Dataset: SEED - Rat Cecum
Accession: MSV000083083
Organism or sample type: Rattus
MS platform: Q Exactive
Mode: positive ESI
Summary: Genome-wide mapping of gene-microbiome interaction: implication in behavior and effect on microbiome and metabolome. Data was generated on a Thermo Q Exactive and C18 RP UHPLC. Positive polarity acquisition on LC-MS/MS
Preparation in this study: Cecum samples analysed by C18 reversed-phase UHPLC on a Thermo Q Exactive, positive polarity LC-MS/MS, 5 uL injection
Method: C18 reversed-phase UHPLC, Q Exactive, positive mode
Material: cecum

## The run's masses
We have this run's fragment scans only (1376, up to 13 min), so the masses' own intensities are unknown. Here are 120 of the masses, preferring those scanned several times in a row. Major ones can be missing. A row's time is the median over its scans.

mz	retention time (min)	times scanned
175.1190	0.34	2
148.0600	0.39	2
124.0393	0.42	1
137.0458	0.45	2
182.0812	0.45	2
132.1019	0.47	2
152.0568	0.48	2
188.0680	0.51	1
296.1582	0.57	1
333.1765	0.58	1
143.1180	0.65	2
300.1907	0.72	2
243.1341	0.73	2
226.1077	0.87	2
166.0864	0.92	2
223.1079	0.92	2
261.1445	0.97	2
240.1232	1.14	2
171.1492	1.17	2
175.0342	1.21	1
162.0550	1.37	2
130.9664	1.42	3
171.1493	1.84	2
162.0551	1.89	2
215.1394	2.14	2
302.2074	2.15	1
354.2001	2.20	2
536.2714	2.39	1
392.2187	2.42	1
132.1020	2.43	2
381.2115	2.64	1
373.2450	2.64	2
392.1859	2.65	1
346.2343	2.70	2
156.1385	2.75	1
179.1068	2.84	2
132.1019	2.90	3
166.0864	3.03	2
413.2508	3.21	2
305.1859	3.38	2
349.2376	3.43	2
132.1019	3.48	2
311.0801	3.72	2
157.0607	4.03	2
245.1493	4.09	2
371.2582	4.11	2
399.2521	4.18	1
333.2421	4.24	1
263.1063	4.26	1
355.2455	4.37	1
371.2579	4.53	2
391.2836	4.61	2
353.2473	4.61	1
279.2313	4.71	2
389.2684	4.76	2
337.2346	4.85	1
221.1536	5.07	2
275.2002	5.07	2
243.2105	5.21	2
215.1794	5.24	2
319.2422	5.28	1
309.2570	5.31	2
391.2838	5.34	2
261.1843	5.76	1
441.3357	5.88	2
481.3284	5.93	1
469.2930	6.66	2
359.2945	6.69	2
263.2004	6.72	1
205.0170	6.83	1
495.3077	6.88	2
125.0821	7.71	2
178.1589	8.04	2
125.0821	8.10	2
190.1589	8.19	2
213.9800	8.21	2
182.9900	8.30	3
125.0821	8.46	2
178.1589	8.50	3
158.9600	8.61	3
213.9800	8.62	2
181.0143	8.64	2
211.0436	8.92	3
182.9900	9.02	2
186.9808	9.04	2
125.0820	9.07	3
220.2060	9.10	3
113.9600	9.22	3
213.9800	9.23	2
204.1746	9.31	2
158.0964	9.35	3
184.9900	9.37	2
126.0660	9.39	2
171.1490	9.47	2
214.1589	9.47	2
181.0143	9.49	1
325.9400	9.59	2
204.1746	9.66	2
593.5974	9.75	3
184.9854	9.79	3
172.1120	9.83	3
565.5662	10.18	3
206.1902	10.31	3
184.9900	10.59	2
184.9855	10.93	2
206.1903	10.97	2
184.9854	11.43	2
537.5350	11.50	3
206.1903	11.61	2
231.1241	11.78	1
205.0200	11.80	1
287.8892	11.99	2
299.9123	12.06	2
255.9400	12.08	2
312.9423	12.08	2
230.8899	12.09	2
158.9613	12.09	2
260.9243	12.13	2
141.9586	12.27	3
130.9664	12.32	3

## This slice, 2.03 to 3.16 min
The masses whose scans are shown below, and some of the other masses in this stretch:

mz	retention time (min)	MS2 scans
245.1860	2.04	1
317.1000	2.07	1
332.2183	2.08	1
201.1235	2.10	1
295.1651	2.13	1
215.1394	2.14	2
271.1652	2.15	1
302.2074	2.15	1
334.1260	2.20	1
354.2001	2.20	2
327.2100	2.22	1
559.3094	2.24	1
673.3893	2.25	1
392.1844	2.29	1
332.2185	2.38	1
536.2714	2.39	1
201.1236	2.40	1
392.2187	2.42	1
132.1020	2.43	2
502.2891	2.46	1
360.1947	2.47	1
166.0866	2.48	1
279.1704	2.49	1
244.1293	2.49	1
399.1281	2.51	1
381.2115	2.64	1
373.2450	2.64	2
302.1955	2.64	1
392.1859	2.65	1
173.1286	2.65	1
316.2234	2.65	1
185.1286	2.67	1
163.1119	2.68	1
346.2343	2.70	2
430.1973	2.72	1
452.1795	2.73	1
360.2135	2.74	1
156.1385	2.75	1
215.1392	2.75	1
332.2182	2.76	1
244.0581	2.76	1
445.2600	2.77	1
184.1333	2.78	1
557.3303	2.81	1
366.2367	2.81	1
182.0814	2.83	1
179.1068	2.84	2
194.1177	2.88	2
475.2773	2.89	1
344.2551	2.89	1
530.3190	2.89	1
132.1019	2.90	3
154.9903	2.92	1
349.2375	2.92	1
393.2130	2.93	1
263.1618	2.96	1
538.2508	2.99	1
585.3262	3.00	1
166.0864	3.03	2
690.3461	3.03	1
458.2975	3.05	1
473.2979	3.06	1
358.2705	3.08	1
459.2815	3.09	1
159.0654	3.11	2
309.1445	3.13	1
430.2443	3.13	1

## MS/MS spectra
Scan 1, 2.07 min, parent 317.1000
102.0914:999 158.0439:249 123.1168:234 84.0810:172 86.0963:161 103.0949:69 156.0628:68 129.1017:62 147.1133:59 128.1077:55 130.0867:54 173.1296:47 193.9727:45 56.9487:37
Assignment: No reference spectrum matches. Formula: undetermined. Low-mass fragments fit 130.0867 C6H12NO2+, 128.1077 C7H14NO+, 123.1168 C9H15+, 102.0914 C5H12NO+, 86.0963 C5H12N+, 84.0810 C5H10N+.

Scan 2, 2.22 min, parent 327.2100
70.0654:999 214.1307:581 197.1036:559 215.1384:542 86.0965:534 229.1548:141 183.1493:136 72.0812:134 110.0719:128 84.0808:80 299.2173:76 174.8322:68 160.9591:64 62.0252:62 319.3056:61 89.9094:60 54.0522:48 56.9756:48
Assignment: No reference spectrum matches. Formula: undetermined. Low-mass fragments fit 86.0965 C5H12N+, 84.0808 C5H10N+, 72.0812 C4H10N+, 70.0654 C4H8N+.

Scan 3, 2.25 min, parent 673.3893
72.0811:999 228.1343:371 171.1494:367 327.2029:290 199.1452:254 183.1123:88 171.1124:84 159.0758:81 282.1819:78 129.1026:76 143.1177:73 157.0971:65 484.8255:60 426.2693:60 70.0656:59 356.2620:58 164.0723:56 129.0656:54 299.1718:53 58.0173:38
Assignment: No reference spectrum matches. Formula: undetermined. Low-mass fragments fit 171.1494 C9H19N2O+, 159.0758 C6H11N2O3+, 157.0971 C7H13N2O2+, 143.1177 C7H15N2O+, 129.1026 C6H13N2O+, 129.0656 C5H9N2O2+, 72.0811 C4H10N+, 70.0656 C4H8N+.

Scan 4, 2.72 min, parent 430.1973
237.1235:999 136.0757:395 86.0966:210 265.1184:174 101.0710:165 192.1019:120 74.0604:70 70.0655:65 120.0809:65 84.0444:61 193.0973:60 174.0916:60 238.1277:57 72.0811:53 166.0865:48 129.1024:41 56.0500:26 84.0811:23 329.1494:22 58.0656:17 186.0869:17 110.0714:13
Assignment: [M+H]+ of C22H27N3O6; probably Thr-Tyr-Phe, CC(O)C(N)C(=O)NC(Cc1ccc(O)cc1)C(=O)NC(Cc1ccccc1)C(=O)O or a near isomer. Estimated probability 0.74.
Assigned peaks:
- m/z 70.0655 C4H8N+
- m/z 72.0811 C4H10N+
- m/z 74.0604 C3H8NO+
- m/z 84.0444 C4H6NO+
- m/z 86.0966 C5H12N+
- m/z 101.0710 C4H9N2O+
- m/z 120.0809 C8H10N+
- m/z 129.1024 C6H13N2O+
- m/z 136.0757 C8H10NO+
- m/z 166.0865 C9H12NO2+
- m/z 174.0916 C11H12NO+
- m/z 192.1019 C11H14NO2+
- m/z 193.0973 C10H13N2O2+
- m/z 237.1235 C12H17N2O3+
- m/z 265.1184 C13H17N2O4+

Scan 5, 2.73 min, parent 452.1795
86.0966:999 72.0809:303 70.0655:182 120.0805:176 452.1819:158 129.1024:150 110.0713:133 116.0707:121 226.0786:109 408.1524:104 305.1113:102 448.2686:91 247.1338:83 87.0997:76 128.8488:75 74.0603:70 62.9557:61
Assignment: Appears at about the same time as scan 4, and together they fit one molecule, C22H27N3O6, as [M+H]+ there and [M+Na]+ here. Without that clue: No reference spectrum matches. Formula: undetermined. Low-mass fragments fit 129.1024 C6H13N2O+, 120.0805 C8H10N+, 116.0707 C5H10NO2+, 110.0713 C5H8N3+, 86.0966 C5H12N+, 74.0603 C3H8NO+, 72.0809 C4H10N+, 70.0655 C4H8N+.

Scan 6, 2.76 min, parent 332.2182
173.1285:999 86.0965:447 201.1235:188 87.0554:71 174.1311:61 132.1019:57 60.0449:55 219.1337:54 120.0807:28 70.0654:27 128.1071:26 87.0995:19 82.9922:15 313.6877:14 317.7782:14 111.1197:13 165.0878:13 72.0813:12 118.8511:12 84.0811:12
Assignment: C15H30N3O5+; most likely C15H29N3O5 as [M+H]+. No structure assigned. Estimated probability 0.99. Likely class: Carboxylic acids and derivatives.
Assigned peaks:
- m/z 60.0449 C2H6NO+
- m/z 86.0965 C5H12N+
- m/z 87.0554 C3H7N2O+
- m/z 132.1019 C6H14NO2+
- m/z 173.1285 C8H17N2O2+
- m/z 201.1235 C9H17N2O3+
- m/z 219.1337 C9H19N2O4+
Chance of each structure for C15H29N3O5 [M+H]+:
- Ser-Ile-Ile, CCC(C)C(NC(=O)C(NC(=O)C(N)CO)C(C)CC)C(=O)O 16%
- Ser-Ile-Leu, CCC(C)C(NC(=O)C(N)CO)C(=O)NC(CC(C)C)C(=O)O 10%
- Ser-Leu-Leu, CC(C)CC(NC(=O)C(CC(C)C)NC(=O)C(N)CO)C(=O)O 4%
- Ser-Leu-Ile, CCC(C)C(NC(=O)C(CC(C)C)NC(=O)C(N)CO)C(=O)O 4%
- not listed 66%

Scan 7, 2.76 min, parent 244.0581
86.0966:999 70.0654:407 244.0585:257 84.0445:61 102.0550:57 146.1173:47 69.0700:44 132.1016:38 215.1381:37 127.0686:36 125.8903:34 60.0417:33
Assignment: The ion is C11H11NNaO4+. This ion alone may not settle the call. Some main peaks are unassigned, so the spectrum may be mixed.

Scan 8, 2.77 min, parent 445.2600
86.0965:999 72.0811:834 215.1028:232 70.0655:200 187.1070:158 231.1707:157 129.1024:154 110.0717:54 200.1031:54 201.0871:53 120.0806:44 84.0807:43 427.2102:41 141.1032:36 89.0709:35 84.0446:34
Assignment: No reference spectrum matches. Formula: undetermined. Low-mass fragments fit 129.1024 C6H13N2O+, 86.0965 C5H12N+, 72.0811 C4H10N+, 70.0655 C4H8N+.

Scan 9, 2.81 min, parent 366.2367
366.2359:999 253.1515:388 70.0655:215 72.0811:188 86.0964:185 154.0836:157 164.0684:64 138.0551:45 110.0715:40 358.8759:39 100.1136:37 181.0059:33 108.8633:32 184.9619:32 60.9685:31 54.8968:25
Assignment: C17H33N3NaO4+; most likely C17H33N3O4 as [M+Na]+. No structure assigned. Estimated probability 0.90.
Assigned peaks:
- m/z 70.0655 C4H8N+
- m/z 72.0811 C4H10N+
- m/z 86.0964 C5H12N+
- m/z 110.0715 C5H8N3+
- m/z 138.0551 C7H8NO2+
- m/z 154.0836 C6H13NNaO2+
- m/z 164.0684 C7H11NNaO2+
- m/z 253.1515 C11H22N2NaO3+
- m/z 366.2359 C17H33N3NaO4+ (precursor)

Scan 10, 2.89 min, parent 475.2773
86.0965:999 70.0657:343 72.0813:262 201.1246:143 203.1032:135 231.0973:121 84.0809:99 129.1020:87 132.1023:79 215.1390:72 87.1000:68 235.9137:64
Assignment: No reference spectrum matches. Ranked ion formulas (unconfirmed): C24H40N2NaO6+ 0.22. Low-mass fragments fit 132.1023 C6H14NO2+, 86.0965 C5H12N+, 84.0809 C5H10N+, 72.0813 C4H10N+, 70.0657 C4H8N+.

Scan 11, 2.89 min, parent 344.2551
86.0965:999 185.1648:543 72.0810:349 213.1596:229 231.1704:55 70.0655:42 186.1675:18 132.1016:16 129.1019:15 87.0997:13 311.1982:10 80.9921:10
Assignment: Comes out with scan 9, and together they fit one molecule, C17H33N3O4, as [M+Na]+ there and [M+H]+ here. That would make the ion C17H34N3O4+.
Assigned peaks:
- m/z 70.0655 C4H8N+
- m/z 72.0810 C4H10N+
- m/z 86.0965 C5H12N+
- m/z 185.1648 C10H21N2O+
- m/z 213.1596 C11H21N2O2+
- m/z 231.1704 C11H23N2O3+
Chance of each structure for C17H33N3O4 [M+H]+:
- Val-Ile-Ile, CCC(C)C(NC(=O)C(NC(=O)C(N)C(C)C)C(C)CC)C(=O)O 6%
- Val-Ile-Leu, CCC(C)C(NC(=O)C(N)C(C)C)C(=O)NC(CC(C)C)C(=O)O 4%
- Val-Leu-Ile, CCC(C)C(NC(=O)C(CC(C)C)NC(=O)C(N)C(C)C)C(=O)O 3%
- not listed 87%

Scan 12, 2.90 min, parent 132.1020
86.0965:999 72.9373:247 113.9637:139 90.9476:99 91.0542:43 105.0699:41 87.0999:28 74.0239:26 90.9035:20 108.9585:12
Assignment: Tentatively Isoleucine, CCC(C)C(N)C(=O)O or a related isomer (C6H13NO2, [M+H]+). Estimated probability 0.50.
Assigned peaks:
- m/z 86.0965 C5H12N+

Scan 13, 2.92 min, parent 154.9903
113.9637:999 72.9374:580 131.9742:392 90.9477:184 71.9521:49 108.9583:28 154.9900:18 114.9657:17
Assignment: Likely inorganic or metal-containing ion. Estimated probability 0.80.

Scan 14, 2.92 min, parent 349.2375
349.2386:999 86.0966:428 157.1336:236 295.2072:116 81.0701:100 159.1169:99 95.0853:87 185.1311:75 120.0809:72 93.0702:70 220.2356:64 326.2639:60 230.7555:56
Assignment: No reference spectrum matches. Formula: undetermined. Precursor loses 3 H2O to 295.2072. Low-mass fragments fit 159.1169 C12H15+, 157.1336 C8H17N2O+, 120.0809 C8H10N+, 95.0853 C7H11+, 93.0702 C7H9+, 86.0966 C5H12N+, 81.0701 C6H9+.

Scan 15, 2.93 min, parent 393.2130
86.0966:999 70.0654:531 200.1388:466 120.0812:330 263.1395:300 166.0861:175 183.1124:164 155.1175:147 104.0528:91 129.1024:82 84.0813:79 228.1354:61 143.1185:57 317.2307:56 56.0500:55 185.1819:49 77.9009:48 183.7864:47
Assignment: Tentatively Asn-Ile-Phe, CCC(C)C(NC(=O)C(N)CC(N)=O)C(=O)NC(Cc1ccccc1)C(=O)O or a related isomer (C19H28N4O5, [M+H]+). Estimated probability 0.52.
Assigned peaks:
- m/z 56.0500 C3H6N+
- m/z 70.0654 C4H8N+
- m/z 84.0813 C5H10N+
- m/z 86.0966 C5H12N+
- m/z 120.0812 C8H10N+
- m/z 129.1024 C6H13N2O+
- m/z 143.1185 C7H15N2O+
- m/z 155.1175 C8H15N2O+
- m/z 166.0861 C9H12NO2+
- m/z 183.1124 C9H15N2O2+
- m/z 200.1388 C9H18N3O2+
- m/z 263.1395 C14H19N2O3+
Chance of each structure for C19H28N4O5 [M+H]+:
- Asn-Ile-Phe, CCC(C)C(NC(=O)C(N)CC(N)=O)C(=O)NC(Cc1ccccc1)C(=O)O 9%
- Asn-Leu-Phe, CC(C)CC(NC(=O)C(N)CC(N)=O)C(=O)NC(Cc1ccccc1)C(=O)O 8%
- not listed 83%

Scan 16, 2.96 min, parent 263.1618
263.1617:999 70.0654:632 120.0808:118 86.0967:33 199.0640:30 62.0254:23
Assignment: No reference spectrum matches. Formula: undetermined. Low-mass fragments fit 86.0967 C5H12N+, 70.0654 C4H8N+.

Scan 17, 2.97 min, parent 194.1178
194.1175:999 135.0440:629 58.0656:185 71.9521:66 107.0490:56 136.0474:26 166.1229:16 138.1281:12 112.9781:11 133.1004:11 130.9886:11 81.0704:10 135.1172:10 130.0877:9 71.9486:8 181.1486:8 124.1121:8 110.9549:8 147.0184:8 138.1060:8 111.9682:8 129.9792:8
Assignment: Tentatively (4-carboxyphenyl)methyl-trimethylazanium, C[N+](C)(C)Cc1ccc(C(=O)O)cc1 (C11H16NO2, [M]+). Estimated probability 0.57.
Assigned peaks:
- m/z 58.0656 C3H8N+
- m/z 107.0490 C7H7O+
- m/z 135.0440 C8H7O2+
- m/z 194.1175 C11H16NO2+ (precursor)
Chance of each structure for C11H16NO2 [M]+:
- (4-carboxyphenyl)methyl-trimethylazanium, C[N+](C)(C)Cc1ccc(C(=O)O)cc1 57%
- (3-carboxyphenyl)methyl-trimethylazanium, C[N+](C)(C)Cc1cccc(C(=O)O)c1 6%
- not listed 37%

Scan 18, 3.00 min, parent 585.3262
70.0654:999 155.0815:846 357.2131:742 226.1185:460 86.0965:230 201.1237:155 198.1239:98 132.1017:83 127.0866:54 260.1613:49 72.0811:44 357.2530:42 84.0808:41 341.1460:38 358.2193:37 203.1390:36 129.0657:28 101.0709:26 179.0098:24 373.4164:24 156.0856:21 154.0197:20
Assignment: C26H45N6O9+; most likely C26H44N6O9 as [M+H]+. No structure assigned. Estimated probability 0.90.
Assigned peaks:
- m/z 70.0654 C4H8N+
- m/z 72.0811 C4H10N+
- m/z 84.0808 C5H10N+
- m/z 86.0965 C5H12N+
- m/z 127.0866 C6H11N2O+
- m/z 132.1017 C6H14NO2+
- m/z 155.0815 C7H11N2O2+
- m/z 198.1239 C9H16N3O2+
- m/z 201.1237 C9H17N2O3+
- m/z 226.1185 C10H16N3O3+
- m/z 260.1613 C11H22N3O4+
- m/z 357.2530 C22H33N2O2+

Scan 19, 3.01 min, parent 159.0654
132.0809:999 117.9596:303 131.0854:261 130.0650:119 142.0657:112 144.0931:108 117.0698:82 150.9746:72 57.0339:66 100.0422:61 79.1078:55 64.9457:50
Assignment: Tentative composition C7H11O4+. This scan alone may not settle the call.

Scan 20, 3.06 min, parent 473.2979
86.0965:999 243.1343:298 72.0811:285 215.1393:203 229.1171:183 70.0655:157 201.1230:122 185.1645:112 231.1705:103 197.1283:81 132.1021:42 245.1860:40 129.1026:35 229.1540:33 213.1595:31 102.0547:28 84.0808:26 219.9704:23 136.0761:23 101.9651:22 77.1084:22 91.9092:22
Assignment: Tentative composition C22H41N4O7+. Estimated probability 0.76.
Assigned peaks:
- m/z 70.0655 C4H8N+
- m/z 72.0811 C4H10N+
- m/z 86.0965 C5H12N+
- m/z 132.1021 C6H14NO2+
- m/z 185.1645 C10H21N2O+
- m/z 197.1283 C10H17N2O2+
- m/z 201.1230 C9H17N2O3+
- m/z 215.1393 C10H19N2O3+
- m/z 231.1705 C11H23N2O3+
- m/z 243.1343 C11H19N2O4+
- m/z 245.1860 C12H25N2O3+

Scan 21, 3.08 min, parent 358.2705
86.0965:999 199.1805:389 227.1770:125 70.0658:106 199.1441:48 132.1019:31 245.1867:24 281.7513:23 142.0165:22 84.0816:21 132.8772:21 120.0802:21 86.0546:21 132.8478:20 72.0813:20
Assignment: C18H36N3O4+; most likely C18H35N3O4 as [M+H]+. No structure assigned. Estimated probability 0.98.
Assigned peaks:
- m/z 70.0658 C4H8N+
- m/z 86.0965 C5H12N+
- m/z 199.1441 C10H19N2O2+
- m/z 199.1805 C11H23N2O+
Chance of each structure for C18H35N3O4 [M+H]+:
- Leu-leu-leu, CC(C)CC(N)C(=O)NC(CC(C)C)C(=O)NC(CC(C)C)C(=O)O 15%
- Ile-Ile-Ile, CCC(C)C(N)C(=O)NC(C(=O)NC(C(=O)O)C(C)CC)C(C)CC 4%
- not listed 81%

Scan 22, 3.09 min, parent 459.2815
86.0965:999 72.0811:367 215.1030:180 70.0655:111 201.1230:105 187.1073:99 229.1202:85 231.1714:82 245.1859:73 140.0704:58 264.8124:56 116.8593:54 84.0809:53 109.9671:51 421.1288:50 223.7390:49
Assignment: Tentatively CCC(C)C(N)C(=O)NC(CC(C)C)C(=O)NC(CC(=O)O)C(=O)NC(C(=O)O)C(C)C or a related isomer (C21H38N4O7, [M+H]+). Estimated probability 0.52. Likely class: Polypeptides.
Assigned peaks:
- m/z 70.0655 C4H8N+
- m/z 72.0811 C4H10N+
- m/z 84.0809 C5H10N+
- m/z 86.0965 C5H12N+
- m/z 140.0704 C7H10NO2+
- m/z 187.1073 C8H15N2O3+
- m/z 201.1230 C9H17N2O3+
- m/z 215.1030 C9H15N2O4+
- m/z 245.1859 C12H25N2O3+

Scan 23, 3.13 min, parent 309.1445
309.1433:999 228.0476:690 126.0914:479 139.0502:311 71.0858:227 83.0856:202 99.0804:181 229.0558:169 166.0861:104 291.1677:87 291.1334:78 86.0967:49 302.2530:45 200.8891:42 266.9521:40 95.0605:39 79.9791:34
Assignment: C15H21N2O5+; most likely C15H20N2O5 as [M+H]+. No structure assigned. This scan alone may not settle the call. Estimated probability 0.89.
Assigned peaks:
- m/z 71.0858 C5H11+
- m/z 83.0856 C6H11+
- m/z 86.0967 C5H12N+
- m/z 95.0605 C5H7N2+
- m/z 99.0804 C6H11O+
- m/z 126.0914 C7H12NO+
- m/z 139.0502 C6H7N2O2+
- m/z 166.0861 C9H12NO2+
- m/z 291.1334 C15H19N2O4+
- m/z 309.1433 C15H21N2O5+ (precursor)

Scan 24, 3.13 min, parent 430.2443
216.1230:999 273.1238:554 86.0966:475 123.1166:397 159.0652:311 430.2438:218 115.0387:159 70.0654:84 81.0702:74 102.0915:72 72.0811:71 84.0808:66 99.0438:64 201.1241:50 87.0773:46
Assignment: Tentatively COC(=O)CCC(=O)OCCN1C(C)(C)CC(OC(=O)CCC(=O)OC)CC1(C)C (C21H35NO8, [M+H]+). This scan alone may not settle the call. Estimated probability 0.59.
Assigned peaks:
- m/z 70.0654 C4H8N+
- m/z 72.0811 C4H10N+
- m/z 81.0702 C6H9+
- m/z 84.0808 C5H10N+
- m/z 86.0966 C5H12N+
- m/z 99.0438 C5H7O2+
- m/z 102.0915 C5H12NO+
- m/z 115.0387 C5H7O3+
- m/z 123.1166 C9H15+
- m/z 159.0652 C7H11O4+
- m/z 216.1230 C10H18NO4+
- m/z 430.2438 C21H36NO8+ (precursor)
Chance of each structure for C21H35NO8 [M+H]+:
- COC(=O)CCC(=O)OCCN1C(C)(C)CC(OC(=O)CCC(=O)OC)CC1(C)C 59%
- not listed 41%

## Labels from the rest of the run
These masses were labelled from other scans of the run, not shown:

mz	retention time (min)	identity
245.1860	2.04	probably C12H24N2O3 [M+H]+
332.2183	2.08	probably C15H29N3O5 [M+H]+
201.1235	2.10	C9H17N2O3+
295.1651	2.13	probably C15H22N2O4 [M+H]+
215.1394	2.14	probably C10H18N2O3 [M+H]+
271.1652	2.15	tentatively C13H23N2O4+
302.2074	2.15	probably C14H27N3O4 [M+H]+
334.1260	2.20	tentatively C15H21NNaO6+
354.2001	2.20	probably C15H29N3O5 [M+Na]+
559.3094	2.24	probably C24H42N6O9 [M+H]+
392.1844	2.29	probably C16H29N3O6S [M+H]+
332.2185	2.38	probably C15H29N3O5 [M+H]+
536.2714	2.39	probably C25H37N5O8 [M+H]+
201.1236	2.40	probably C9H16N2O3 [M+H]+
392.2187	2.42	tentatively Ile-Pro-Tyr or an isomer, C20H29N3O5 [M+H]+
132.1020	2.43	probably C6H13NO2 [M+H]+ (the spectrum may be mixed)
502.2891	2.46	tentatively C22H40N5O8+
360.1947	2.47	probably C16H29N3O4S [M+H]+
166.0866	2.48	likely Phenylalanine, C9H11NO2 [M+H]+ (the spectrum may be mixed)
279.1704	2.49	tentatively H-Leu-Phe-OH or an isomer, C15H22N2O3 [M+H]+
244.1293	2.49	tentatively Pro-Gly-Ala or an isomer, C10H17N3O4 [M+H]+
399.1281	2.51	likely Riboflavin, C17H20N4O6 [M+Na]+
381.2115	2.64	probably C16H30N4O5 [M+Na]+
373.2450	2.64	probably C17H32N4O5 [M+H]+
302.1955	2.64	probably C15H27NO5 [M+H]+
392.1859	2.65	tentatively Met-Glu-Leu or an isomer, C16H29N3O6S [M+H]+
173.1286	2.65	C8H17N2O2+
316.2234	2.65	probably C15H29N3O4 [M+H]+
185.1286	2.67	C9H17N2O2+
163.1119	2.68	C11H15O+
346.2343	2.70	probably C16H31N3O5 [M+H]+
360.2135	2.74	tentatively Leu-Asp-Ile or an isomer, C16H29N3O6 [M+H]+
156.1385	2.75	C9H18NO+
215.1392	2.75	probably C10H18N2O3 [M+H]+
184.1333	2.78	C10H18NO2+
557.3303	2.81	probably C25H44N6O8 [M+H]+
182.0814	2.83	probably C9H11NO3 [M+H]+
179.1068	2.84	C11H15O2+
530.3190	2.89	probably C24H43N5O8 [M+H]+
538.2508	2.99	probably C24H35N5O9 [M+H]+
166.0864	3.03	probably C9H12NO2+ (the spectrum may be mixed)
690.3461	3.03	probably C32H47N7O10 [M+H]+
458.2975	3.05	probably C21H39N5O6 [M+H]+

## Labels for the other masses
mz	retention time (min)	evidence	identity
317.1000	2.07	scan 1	unknown
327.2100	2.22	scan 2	unknown
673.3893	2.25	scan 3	unknown
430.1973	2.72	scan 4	likely Thr-Tyr-Phe or an isomer, C22H27N3O6 [M+H]+
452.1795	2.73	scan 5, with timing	probably [M+Na]+ of the molecule that gives 430.1973 (likely Thr-Tyr-Phe or an isomer)
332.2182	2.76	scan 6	probably C15H29N3O5 [M+H]+
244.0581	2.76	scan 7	probably C11H11NNaO4+ (the spectrum may be mixed)
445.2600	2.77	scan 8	unknown
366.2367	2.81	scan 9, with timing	probably [M+Na]+ of the molecule that gives 344.2551 (C17H33N3O4)
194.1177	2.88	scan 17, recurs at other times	tentatively (4-carboxyphenyl)methyl-trimethylazanium, C11H16NO2 [M]+, usually a lab contaminant (perhaps background, or a peak's tail)
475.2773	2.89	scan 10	unknown
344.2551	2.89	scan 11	probably C17H33N3O4 [M+H]+
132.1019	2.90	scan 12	tentatively Isoleucine or an isomer, C6H13NO2 [M+H]+
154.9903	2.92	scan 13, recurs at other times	probably an inorganic or metal-containing ion (perhaps background, or a peak's tail)
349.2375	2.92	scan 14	unknown
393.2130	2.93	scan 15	tentatively Asn-Ile-Phe or an isomer, C19H28N4O5 [M+H]+
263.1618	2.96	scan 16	unknown
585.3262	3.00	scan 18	probably C26H44N6O9 [M+H]+
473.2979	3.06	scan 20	tentatively C22H41N4O7+
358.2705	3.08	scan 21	probably C18H35N3O4 [M+H]+
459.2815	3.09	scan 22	tentatively CCC(C)C(N)C(=O)NC(CC(C)C)C(=O)NC(CC(=O)O)C(=O)NC(C(=O)O)C(C)C or an isomer, C21H38N4O7 [M+H]+
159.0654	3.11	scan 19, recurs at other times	tentatively C7H11O4+ (perhaps background, or a peak's tail)
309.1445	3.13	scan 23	probably C15H20N2O5 [M+H]+
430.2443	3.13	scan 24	tentatively COC(=O)CCC(=O)OCCN1C(C)(C)CC(OC(=O)CCC(=O)OC)CC1(C)C, C21H35NO8 [M+H]+, usually a lab contaminant

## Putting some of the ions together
- At 2.72 min, 2 masses probably come from one molecule, likely Thr-Tyr-Phe or an isomer (C22H27N3O6): 430.1973 [M+H]+ and 452.1795 [M+Na]+.
- At 2.89 min, 2 masses probably come from one molecule, C17H33N3O4: 344.2551 [M+H]+ and 366.2367 [M+Na]+.